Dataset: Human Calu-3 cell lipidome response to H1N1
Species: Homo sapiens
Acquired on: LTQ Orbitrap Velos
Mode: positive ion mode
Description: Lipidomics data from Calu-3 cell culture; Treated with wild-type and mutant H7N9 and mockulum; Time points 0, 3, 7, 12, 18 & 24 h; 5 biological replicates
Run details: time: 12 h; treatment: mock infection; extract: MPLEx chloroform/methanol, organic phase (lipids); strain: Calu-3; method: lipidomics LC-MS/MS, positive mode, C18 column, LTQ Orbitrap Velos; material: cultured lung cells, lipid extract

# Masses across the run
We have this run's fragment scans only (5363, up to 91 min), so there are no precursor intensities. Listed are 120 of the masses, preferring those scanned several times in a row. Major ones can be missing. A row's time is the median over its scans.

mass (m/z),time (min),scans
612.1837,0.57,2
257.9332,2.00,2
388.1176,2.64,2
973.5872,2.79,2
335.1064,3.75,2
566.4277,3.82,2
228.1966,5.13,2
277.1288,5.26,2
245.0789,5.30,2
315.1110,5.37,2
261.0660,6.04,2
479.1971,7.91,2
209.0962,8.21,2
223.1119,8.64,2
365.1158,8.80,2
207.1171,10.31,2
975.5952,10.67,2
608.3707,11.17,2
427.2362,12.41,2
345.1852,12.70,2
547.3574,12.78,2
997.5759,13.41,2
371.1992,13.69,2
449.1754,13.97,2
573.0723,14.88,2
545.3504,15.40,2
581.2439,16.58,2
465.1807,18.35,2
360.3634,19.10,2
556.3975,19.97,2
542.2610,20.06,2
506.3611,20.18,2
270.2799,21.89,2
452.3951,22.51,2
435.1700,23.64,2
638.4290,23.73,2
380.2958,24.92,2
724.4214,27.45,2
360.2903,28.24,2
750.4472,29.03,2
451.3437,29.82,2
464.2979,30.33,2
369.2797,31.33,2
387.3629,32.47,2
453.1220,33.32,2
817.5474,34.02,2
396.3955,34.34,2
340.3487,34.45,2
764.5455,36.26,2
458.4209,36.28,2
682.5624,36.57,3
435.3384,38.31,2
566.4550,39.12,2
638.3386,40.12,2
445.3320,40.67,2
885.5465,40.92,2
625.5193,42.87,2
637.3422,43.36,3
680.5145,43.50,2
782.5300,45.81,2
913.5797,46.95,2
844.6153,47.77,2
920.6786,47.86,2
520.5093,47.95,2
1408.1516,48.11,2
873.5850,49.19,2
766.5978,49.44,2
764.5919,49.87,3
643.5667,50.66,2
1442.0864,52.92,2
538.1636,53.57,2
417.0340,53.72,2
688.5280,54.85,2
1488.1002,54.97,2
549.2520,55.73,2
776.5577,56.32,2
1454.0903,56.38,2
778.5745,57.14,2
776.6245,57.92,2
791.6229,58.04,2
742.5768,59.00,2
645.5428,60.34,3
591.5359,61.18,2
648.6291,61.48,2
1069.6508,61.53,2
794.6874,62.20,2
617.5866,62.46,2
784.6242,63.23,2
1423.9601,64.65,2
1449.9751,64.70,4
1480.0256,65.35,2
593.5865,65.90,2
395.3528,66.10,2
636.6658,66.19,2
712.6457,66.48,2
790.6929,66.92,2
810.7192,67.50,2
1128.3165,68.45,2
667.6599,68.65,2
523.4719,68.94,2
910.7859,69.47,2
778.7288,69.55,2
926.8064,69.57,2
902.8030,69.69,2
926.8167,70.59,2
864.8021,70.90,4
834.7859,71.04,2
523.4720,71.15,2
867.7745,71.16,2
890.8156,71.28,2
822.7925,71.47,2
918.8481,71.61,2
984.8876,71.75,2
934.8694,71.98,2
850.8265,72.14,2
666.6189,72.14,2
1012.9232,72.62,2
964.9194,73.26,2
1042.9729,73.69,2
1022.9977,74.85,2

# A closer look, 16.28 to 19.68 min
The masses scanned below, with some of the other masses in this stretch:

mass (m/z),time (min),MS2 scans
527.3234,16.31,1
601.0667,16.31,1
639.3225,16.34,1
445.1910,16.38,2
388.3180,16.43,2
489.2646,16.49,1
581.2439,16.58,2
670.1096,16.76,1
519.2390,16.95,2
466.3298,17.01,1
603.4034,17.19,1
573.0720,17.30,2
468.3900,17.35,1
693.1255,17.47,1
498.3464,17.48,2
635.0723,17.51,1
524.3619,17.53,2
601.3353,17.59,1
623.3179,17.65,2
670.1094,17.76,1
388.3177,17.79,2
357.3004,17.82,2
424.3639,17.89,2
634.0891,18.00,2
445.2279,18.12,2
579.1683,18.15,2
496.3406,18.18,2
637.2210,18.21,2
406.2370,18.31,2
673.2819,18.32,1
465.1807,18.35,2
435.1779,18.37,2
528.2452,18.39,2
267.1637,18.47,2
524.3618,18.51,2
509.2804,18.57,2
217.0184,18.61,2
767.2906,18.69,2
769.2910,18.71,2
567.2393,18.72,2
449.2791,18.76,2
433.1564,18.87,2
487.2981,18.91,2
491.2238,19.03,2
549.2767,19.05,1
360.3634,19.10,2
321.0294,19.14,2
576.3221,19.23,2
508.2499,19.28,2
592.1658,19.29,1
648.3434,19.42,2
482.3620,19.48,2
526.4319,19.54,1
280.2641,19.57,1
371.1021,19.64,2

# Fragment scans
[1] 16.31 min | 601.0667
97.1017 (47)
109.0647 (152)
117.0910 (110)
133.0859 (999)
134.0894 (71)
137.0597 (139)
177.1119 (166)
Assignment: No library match. No confident formula. Small ions: 133.0859 C6H13O3+, 117.0910 C6H13O2+, 109.0647 C7H9O+. Possible markers: 133.0859 (polyethylene glycol unit).

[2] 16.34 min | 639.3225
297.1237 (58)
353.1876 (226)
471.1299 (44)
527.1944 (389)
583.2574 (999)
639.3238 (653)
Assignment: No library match. Tentative formulas, best first: C42H43N2O4+, score 0.26. Neutral losses: C4H8 to 583.2574.

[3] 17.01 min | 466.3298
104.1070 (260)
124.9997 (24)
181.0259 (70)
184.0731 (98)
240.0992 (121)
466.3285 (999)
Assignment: C23H49NO6P+; most likely C23H48NO6P as [M+H]+. No structure assigned. Estimated probability 0.96. Likely class: Glycerophospholipids.
Peaks: 104.1070 C5H14NO+; 124.9997 C2H6O4P+; 181.0259 C5H10O5P+; 184.0731 C5H15NO4P+; 240.0992 C8H19NO5P+; 466.3285 C23H49NO6P+ precursor

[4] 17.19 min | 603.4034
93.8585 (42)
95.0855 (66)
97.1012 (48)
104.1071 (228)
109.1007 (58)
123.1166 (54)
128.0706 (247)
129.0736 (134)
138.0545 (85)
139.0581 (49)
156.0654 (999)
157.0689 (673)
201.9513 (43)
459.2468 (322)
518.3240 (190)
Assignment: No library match. No confident formula. Small ions: 128.0706 C6H10NO2+, 123.1166 C9H15+, 109.1007 C8H13+, 104.1071 C5H14NO+, 95.0855 C7H11+. Possible markers: 104.1071 (choline).

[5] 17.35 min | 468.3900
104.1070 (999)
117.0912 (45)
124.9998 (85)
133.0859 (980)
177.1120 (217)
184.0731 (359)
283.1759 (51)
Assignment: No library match. No confident formula. Small ions: 133.0859 C6H13O3+, 104.1070 C5H14NO+. Possible markers: 133.0859 (polyethylene glycol unit), 104.1070 (choline).

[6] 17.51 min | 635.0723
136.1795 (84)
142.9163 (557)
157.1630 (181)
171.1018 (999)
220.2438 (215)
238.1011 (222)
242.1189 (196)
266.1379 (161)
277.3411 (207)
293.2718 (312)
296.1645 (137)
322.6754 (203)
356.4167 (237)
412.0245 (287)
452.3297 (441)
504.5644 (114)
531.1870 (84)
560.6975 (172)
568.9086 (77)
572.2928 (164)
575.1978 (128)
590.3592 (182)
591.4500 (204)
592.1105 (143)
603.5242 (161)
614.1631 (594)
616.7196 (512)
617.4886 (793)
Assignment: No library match. No confident formula. Small ions: 171.1018 C9H15O3+.

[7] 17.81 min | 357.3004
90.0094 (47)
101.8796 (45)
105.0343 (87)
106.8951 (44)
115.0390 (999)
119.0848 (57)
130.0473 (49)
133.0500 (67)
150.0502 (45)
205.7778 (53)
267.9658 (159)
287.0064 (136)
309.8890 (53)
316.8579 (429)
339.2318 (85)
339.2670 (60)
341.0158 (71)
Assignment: C21H41O4+; most likely C21H40O4 as [M+H]+. No structure assigned. Estimated probability 0.93. Likely class: Fatty Acyls.
Peaks: 105.0343 C7H5O+; 115.0390 C5H7O3+; 119.0848 C9H11+; 133.0500 C5H9O4+

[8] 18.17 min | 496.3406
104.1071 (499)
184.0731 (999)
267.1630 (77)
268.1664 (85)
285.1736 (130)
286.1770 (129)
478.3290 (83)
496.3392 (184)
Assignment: Lipid: LPC 16:0 (C24H50NO7P, [M+H]+). The spectrum gives chain length, not branching or attachment site.
Peaks: 104.1071 C5H14NO+; 184.0731 C5H15NO4P+; 268.1664 C11H27NO4P+; 286.1770 C11H29NO5P+; 478.3290 C24H49NO6P+ (H2O lost); 496.3392 C24H51NO7P+ precursor

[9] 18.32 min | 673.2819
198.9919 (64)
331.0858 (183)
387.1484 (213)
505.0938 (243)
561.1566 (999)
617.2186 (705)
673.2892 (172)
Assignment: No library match. Tentative formulas, best first: C26H51NaO16P+, score 0.22. Neutral losses: C4H8 to 617.2186.

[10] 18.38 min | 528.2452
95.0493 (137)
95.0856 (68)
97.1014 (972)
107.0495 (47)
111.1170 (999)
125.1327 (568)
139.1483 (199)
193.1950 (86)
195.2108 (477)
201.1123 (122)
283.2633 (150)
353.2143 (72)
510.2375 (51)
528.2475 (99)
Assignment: Level 4: C25H38NO11+.
Peaks: 95.0493 C6H7O+; 95.0856 C7H11+; 97.1014 C7H13+; 107.0495 C7H7O+; 111.1170 C8H15+; 125.1327 C9H17+; 139.1483 C10H19+; 193.1950 C14H25+; 195.2108 C14H27+; 201.1123 C10H17O4+; 528.2475 C25H38NO11+ precursor

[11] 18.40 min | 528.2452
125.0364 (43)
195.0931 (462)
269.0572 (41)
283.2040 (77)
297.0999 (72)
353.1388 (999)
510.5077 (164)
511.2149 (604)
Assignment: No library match. Tentative formulas, best first: C28H36FN3O4P+, score 0.15.

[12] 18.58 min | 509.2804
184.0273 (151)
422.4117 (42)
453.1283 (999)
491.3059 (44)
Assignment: Ion formula C29H43NaO4P+; adduct and structure open. This ion alone may not settle the call. Some main peaks are unassigned, so the spectrum may be mixed.

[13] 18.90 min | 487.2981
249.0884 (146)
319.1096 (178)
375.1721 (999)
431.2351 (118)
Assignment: C29H44O4P+; most likely C29H43O4P as [M+H]+. No structure assigned. Estimated probability 0.89. Likely class: Organic phosphoric acids and derivatives.
Peaks: 319.1096 C17H20O4P+; 375.1721 C21H28O4P+; 431.2351 C25H36O4P+ (C4H8 lost)
Candidates for C29H43O4P [M+H]+, with the chance of each: CC(C)(C)c1cc2c(c(C(C)(C)C)c1)OP(=O)(O)Oc1c(cc(C(C)(C)C)cc1C(C)(C)C)C2 0.31; CC(C)(C)c1ccc2c(C(C)(C)C)c1Cc1c(C(C)(C)C)ccc(c1C(C)(C)C)OP(=O)(O)O2 0.04; COP1(=O)Oc2c(cc(C(C)(C)C)cc2C(C)(C)C)-c2cc(C(C)(C)C)cc(C(C)(C)C)c2O1 0.04; CC(C)(C)c1cc2c(c(C(C)(C)C)c1)Cc1c(cc(C(C)(C)C)cc1C(C)(C)C)OP(=O)(O)O2 0.04; none of these 0.57

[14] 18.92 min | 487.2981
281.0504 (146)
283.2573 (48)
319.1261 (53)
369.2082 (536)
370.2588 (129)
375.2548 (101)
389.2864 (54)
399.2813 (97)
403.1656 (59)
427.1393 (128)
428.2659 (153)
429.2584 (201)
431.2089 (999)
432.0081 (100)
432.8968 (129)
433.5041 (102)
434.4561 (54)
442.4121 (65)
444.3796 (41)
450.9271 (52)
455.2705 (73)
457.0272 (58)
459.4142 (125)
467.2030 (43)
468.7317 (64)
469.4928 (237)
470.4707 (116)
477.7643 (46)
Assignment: Ion formula C29H44O4P+; adduct and structure open. A better scan would help confirm this.

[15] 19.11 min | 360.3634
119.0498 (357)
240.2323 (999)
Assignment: Ion formula C25H46N+; adduct and structure open. A better scan would help confirm this.

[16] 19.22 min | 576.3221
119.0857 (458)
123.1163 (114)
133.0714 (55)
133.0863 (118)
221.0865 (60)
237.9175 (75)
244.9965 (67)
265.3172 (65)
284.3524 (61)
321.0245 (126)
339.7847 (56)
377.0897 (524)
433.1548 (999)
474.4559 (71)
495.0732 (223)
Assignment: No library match. Tentative formulas, best first: C28H52NO7P2+, score 0.35. Small ions: 133.0863 C6H13O3+, 123.1163 C9H15+, 119.0857 C9H11+.

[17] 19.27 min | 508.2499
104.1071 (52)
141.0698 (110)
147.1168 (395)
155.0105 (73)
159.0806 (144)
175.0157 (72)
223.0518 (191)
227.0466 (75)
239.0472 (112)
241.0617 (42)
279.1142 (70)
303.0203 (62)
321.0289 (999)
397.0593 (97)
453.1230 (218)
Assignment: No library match. No confident formula. Small ions: 147.1168 C11H15+, 141.0698 C11H9+, 104.1071 C5H14NO+.

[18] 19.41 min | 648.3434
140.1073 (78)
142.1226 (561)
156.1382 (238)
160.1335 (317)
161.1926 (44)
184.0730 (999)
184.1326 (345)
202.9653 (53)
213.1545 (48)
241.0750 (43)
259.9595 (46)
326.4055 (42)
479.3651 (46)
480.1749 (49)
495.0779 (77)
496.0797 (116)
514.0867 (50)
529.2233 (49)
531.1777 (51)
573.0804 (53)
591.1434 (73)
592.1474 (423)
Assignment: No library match. No confident formula. Small ions: 160.1335 C8H18NO2+, 142.1226 C8H16NO+, 140.1073 C8H14NO+.

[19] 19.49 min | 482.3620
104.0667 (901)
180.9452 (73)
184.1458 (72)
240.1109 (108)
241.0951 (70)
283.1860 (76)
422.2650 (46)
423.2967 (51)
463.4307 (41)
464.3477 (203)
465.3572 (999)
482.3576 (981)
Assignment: Ion formula C24H53NO6P+; adduct and structure open. A better scan would help confirm this.

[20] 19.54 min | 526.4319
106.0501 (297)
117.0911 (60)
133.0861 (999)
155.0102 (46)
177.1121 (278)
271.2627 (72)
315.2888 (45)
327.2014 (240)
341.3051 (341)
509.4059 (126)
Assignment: Ion formula C27H60NO8+; adduct and structure open. Estimated probability 0.98. Likely class: Organooxygen compounds.
Peaks: 117.0911 C6H13O2+; 271.2627 C17H35O2+; 327.2014 C14H31O8+; 509.4059 C27H57O8+ (NH3 lost)

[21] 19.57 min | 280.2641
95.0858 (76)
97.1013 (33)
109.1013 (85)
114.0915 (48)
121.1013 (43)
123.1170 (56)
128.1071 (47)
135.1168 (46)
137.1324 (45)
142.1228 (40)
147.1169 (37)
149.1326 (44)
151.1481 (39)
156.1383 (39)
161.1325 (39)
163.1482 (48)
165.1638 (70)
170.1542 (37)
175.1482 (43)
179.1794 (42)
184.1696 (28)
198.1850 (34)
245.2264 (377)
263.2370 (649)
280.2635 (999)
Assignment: Ion formula C18H34NO+; adduct and structure open. Estimated probability 1.00. Likely class: Fatty Acyls.
Peaks: 95.0858 C7H11+; 97.1013 C7H13+; 109.1013 C8H13+; 114.0915 C6H12NO+; 121.1013 C9H13+; 123.1170 C9H15+; 128.1071 C7H14NO+; 135.1168 C10H15+; 137.1324 C10H17+; 142.1228 C8H16NO+; 147.1169 C11H15+; 149.1326 C11H17+; 151.1481 C11H19+; 156.1383 C9H18NO+; 163.1482 C12H19+; 165.1638 C12H21+; 170.1542 C10H20NO+; 179.1794 C13H23+; 184.1696 C11H22NO+ (C7H12 lost); 198.1850 C12H24NO+ (C6H10 lost); 245.2264 C18H29+ (H2O + NH3 lost); 263.2370 C18H31O+ (NH3 lost); 280.2635 C18H34NO+ precursor

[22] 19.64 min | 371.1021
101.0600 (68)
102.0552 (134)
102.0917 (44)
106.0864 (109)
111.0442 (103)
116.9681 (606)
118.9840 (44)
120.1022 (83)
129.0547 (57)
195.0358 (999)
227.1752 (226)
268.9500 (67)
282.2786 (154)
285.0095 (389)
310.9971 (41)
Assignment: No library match. No confident formula. Small ions: 129.0547 C6H9O3+, 120.1022 C5H14NO2+, 111.0442 C6H7O2+, 106.0864 C4H12NO2+, 102.0552 C4H8NO2+, 101.0600 C5H9O2+.

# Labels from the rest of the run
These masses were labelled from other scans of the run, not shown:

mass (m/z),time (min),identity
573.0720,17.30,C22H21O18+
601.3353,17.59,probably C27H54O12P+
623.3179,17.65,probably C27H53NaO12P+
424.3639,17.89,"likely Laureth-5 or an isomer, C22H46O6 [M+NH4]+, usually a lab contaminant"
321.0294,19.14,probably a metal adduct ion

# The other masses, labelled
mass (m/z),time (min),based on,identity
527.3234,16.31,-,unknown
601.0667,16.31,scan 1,unknown
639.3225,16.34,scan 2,unknown
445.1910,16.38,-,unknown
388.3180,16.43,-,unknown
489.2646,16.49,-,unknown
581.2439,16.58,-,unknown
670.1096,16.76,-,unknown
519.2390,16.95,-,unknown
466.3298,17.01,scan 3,probably C23H48NO6P [M+H]+
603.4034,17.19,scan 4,unknown
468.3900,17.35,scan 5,unknown
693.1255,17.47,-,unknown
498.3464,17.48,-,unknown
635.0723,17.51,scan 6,unknown
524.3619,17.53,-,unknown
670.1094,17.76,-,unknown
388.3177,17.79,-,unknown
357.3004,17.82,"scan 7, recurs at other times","probably C21H40O4 [M+H]+ (perhaps background, or a peak's tail)"
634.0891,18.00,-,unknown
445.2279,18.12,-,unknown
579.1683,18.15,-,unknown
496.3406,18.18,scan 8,"LPC 16:0, C24H50NO7P [M+H]+"
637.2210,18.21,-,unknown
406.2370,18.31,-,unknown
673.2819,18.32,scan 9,unknown
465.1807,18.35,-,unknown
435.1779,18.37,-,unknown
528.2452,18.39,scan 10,C25H38NO11+
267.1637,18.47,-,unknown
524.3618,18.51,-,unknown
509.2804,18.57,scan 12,probably C29H43NaO4P+ (the spectrum may be mixed)
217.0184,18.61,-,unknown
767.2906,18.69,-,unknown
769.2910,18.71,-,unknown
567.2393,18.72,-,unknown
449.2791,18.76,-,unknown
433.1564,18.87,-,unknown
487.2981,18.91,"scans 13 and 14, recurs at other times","probably C29H43O4P [M+H]+ (perhaps background, or a peak's tail)"
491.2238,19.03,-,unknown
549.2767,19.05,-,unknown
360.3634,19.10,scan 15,probably C25H46N+
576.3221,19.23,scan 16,unknown
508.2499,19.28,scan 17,unknown
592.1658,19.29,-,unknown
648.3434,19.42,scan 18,unknown
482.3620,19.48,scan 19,probably C24H53NO6P+
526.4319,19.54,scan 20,C27H60NO8+
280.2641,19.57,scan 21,C18H34NO+
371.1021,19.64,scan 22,unknown